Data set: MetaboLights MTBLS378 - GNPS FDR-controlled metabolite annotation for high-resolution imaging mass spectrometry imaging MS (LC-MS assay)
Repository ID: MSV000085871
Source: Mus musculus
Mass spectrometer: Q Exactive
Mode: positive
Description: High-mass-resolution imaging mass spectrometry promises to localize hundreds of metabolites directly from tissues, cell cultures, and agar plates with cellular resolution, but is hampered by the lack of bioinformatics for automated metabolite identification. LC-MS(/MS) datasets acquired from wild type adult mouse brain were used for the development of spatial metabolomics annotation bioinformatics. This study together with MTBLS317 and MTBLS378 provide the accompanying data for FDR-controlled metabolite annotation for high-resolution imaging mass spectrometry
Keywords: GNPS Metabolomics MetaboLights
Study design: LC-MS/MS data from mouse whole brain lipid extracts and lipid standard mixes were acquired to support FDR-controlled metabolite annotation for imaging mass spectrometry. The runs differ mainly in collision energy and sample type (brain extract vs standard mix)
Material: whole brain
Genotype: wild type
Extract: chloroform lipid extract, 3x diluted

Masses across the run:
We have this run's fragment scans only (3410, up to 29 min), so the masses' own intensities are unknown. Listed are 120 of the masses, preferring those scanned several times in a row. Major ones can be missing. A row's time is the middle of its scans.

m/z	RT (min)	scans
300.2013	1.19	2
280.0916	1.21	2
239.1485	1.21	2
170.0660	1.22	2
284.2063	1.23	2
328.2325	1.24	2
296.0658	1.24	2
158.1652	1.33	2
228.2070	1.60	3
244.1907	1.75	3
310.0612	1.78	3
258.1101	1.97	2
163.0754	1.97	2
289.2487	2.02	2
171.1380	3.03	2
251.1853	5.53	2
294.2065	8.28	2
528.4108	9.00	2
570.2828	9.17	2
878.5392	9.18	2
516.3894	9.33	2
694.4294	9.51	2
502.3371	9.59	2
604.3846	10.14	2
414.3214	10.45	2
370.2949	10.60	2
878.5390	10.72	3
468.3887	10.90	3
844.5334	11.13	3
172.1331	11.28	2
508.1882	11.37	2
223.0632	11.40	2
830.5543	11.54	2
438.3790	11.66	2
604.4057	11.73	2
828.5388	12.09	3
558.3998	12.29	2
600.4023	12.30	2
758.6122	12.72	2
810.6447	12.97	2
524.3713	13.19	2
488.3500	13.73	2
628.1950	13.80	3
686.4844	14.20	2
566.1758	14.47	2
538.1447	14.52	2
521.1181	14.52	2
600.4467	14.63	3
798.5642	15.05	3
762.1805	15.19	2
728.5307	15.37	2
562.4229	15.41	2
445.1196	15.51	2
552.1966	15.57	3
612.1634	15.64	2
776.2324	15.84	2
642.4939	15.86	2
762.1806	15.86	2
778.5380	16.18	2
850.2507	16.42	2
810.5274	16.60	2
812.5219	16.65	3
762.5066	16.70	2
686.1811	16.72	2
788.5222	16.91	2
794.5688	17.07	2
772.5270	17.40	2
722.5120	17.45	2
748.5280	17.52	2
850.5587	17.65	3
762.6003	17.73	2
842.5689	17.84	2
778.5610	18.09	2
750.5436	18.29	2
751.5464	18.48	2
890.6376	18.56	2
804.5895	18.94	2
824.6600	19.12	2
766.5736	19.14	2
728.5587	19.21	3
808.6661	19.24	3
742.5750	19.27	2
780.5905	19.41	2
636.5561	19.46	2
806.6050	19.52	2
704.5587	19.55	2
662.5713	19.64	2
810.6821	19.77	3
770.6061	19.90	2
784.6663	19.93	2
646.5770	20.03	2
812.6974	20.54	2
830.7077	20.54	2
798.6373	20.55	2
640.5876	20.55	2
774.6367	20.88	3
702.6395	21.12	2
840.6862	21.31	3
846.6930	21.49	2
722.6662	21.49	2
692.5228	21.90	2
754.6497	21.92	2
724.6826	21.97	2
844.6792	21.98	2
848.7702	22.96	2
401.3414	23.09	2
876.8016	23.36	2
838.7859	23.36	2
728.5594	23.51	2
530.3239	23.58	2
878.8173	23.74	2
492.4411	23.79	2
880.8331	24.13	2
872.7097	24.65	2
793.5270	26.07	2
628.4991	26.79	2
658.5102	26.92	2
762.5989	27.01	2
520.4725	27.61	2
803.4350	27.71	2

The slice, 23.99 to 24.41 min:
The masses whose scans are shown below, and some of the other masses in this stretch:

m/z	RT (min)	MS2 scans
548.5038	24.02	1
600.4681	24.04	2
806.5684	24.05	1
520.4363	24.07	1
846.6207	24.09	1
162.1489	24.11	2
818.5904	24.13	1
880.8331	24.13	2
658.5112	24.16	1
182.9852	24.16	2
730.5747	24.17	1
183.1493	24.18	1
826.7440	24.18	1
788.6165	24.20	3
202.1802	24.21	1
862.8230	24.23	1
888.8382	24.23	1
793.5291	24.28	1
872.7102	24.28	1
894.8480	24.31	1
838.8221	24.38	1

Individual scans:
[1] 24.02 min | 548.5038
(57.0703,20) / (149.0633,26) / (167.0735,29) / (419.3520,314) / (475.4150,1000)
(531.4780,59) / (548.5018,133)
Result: The ion is C35H66NO3+. Likely class: Fatty Acyls.
Peak formulas, by exact mass: 548.5018 C35H66NO3+ (precursor); 531.4780 C35H63O3+; 475.4150 C31H55O3+; 419.3520 C27H47O3+

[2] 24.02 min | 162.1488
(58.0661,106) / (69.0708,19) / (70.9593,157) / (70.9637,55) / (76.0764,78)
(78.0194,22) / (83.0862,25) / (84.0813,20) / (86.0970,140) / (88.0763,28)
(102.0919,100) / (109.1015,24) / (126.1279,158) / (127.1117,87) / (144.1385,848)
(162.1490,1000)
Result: The ion is C8H20NO2+.
Peak formulas, by exact mass: 162.1490 C8H20NO2+ (precursor); 144.1385 C8H18NO+; 127.1117 C8H15O+; 126.1279 C8H16N+; 102.0919 C5H12NO+; 86.0970 C5H12N+; 76.0764 C3H10NO+; 58.0661 C3H8N+

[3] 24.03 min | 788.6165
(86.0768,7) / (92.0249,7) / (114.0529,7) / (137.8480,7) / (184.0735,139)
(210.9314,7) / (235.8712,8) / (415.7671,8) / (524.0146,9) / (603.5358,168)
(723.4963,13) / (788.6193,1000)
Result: Lipid: PC 36:1 (C44H86NO8P, [M+H]+).
Peak formulas, by exact mass: 788.6193 C44H87NO8P+ (precursor); 603.5358 C39H71O4+; 184.0735 C5H15NO4P+

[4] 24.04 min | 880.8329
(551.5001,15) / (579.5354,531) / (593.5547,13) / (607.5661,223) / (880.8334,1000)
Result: Ion C55H110NO6+, likely [M+NH4]+ of C55H106O6; structure open. Likely class: Glycerolipids.
Peak formulas, by exact mass: 880.8334 C55H110NO6+ (precursor); 607.5661 C39H75O4+; 579.5354 C37H71O4+

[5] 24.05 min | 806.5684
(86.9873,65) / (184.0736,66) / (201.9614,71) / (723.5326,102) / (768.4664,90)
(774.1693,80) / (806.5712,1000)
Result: Lipid: PC 38:6 (C46H80NO8P, [M+H]+). Only the total of carbons and double bonds is known.
Peak formulas, by exact mass: 806.5712 C46H81NO8P+ (precursor); 723.5326 C42H76O7P+; 184.0736 C5H15NO4P+

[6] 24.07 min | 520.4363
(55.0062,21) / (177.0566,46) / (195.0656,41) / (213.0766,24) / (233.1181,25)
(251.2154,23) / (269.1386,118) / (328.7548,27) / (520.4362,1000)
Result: The ion is C32H58NO4+. A better scan would help confirm this.

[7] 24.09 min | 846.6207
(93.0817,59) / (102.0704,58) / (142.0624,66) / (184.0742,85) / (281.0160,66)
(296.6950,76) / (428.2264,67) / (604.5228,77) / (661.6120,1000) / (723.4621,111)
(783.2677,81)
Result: phosphatidylserine; PS 40:1; C46H88NO10P; [M+H]+. Only the total of carbons and double bonds is known.
Peak formulas, by exact mass: 142.0624 C3H13NO3P+

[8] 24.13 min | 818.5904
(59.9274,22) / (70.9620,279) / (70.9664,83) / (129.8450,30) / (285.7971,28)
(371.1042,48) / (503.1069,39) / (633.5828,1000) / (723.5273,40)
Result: Fragments are those of a phosphatidylserine. Mass fits PS 38:1, C44H84NO10P, as [M+H]+.
Peak formulas, by exact mass: 633.5828 C41H77O4+

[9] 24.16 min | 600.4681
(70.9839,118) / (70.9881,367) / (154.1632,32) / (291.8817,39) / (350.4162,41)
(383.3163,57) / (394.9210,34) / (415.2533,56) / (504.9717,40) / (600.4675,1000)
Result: The ion is C30H66NO10+. A better scan would help confirm this.

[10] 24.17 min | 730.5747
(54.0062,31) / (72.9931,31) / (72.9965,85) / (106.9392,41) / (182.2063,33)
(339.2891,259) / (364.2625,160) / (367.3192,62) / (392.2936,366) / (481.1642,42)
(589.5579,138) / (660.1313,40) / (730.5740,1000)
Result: Ion C41H81NO7P+, likely [M+H]+ of C41H80NO7P; structure open. Likely class: Glycerophospholipids.
Peak formulas, by exact mass: 730.5740 C41H81NO7P+ (precursor); 589.5579 C39H73O3+; 367.3192 C23H43O3+; 339.2891 C21H39O3+; 72.9931 C2HO3+

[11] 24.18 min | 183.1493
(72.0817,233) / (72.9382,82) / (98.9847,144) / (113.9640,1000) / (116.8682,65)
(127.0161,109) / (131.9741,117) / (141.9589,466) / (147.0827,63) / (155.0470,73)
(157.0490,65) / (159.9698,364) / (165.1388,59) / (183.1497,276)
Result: Ion C10H19N2O+, likely [M+H]+ of C10H18N2O; structure open. Much of the strong signal is not assigned to this ion.

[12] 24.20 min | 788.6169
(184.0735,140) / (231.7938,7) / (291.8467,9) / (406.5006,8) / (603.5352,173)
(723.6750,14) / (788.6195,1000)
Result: PC 36:1, C44H86NO8P, [M+H]+; phosphatidylcholine by its class-specific fragments. Sum composition; the individual chains are not resolved.
Peak formulas, by exact mass: 788.6195 C44H87NO8P+ (precursor); 603.5352 C39H71O4+; 184.0735 C5H15NO4P+

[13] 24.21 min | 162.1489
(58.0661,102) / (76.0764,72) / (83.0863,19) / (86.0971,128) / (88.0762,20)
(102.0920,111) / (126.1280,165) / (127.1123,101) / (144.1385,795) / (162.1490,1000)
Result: The ion is C8H20NO2+.
Peak formulas, by exact mass: 162.1490 C8H20NO2+ (precursor); 144.1385 C8H18NO+; 127.1123 C8H15O+; 126.1280 C8H16N+; 102.0920 C5H12NO+; 86.0971 C5H12N+; 76.0764 C3H10NO+; 58.0661 C3H8N+

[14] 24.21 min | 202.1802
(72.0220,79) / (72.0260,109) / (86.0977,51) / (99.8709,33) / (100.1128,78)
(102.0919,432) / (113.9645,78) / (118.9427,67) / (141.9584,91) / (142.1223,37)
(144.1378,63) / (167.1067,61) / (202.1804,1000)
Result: The ion is C11H24NO2+.
Candidates, with the chance of each: Cyclohexyl isovalerate, CC(C)CC(=O)OC1CCCCC1 as [M+NH4]+, p=0.18; 4-Hydroxy-1-(2-hydroxyethyl)-2,2,6,6-tetramethylpiperidine, CC1(C)CC(O)CC(C)(C)N1CCO as [M+H]+, p=0.04; 2-Hexenyl 2-methylbutyrate, CCCC=CCOC(=O)C(C)CC as [M+NH4]+, p=0.03; other, p=0.75
Peak formulas, by exact mass: 202.1804 C11H24NO2+ (precursor); 144.1378 C8H18NO+; 142.1223 C8H16NO+; 102.0919 C5H12NO+; 100.1128 C6H14N+; 86.0977 C5H12N+

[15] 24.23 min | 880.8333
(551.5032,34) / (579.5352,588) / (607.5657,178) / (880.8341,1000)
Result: triacylglycerol; TG 52:0; C55H106O6; [M+NH4]+.
Peak formulas, by exact mass: 880.8341 C55H110NO6+ (precursor); 607.5657 C39H75O4+; 579.5352 C37H71O4+; 551.5032 C35H67O4+

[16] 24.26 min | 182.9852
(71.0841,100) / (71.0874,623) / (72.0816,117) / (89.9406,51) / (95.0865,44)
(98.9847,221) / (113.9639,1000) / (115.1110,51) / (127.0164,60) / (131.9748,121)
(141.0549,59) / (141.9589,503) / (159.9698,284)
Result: Reads as inorganic or metal-containing ion. A better scan would help confirm this.

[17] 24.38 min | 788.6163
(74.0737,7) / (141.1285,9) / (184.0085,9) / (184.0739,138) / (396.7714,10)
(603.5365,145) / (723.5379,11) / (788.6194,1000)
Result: [M+H]+ of PC 36:1, C44H86NO8P (rule-based lipid annotation). Sum composition; the individual chains are not resolved.
Peak formulas, by exact mass: 788.6194 C44H87NO8P+ (precursor); 603.5365 C39H71O4+; 184.0739 C5H15NO4P+; 141.1285 C9H17O+

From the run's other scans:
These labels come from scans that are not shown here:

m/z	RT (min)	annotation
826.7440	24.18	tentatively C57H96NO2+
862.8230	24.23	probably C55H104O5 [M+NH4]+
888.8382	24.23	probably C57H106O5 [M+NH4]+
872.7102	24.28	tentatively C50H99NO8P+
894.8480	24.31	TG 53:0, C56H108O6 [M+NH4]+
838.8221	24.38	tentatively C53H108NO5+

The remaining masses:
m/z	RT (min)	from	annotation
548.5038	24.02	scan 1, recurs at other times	C35H66NO3+ (perhaps background, or a peak's tail)
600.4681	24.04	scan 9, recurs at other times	probably C30H66NO10+ (perhaps background, or a peak's tail)
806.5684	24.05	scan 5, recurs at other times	PC 38:6, C46H80NO8P [M+H]+ (perhaps background, or a peak's tail)
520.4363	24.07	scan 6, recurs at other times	probably C32H58NO4+ (perhaps background, or a peak's tail)
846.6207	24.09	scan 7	PS 40:1, C46H88NO10P [M+H]+
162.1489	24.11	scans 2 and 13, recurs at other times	C8H20NO2+ (perhaps background, or a peak's tail)
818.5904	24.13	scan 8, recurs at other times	PS 38:1, C44H84NO10P [M+H]+ (perhaps background, or a peak's tail)
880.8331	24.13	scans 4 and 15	TG 52:0, C55H106O6 [M+NH4]+
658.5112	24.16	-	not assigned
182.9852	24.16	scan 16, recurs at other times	probably an inorganic or metal-containing ion (perhaps background, or a peak's tail)
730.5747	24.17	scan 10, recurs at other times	probably C41H80NO7P [M+H]+ (perhaps background, or a peak's tail)
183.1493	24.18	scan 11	probably C10H18N2O [M+H]+ (the spectrum may be mixed)
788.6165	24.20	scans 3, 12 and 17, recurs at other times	PC 36:1, C44H86NO8P [M+H]+ (perhaps background, or a peak's tail)
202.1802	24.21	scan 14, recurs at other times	C11H24NO2+ (perhaps background, or a peak's tail)
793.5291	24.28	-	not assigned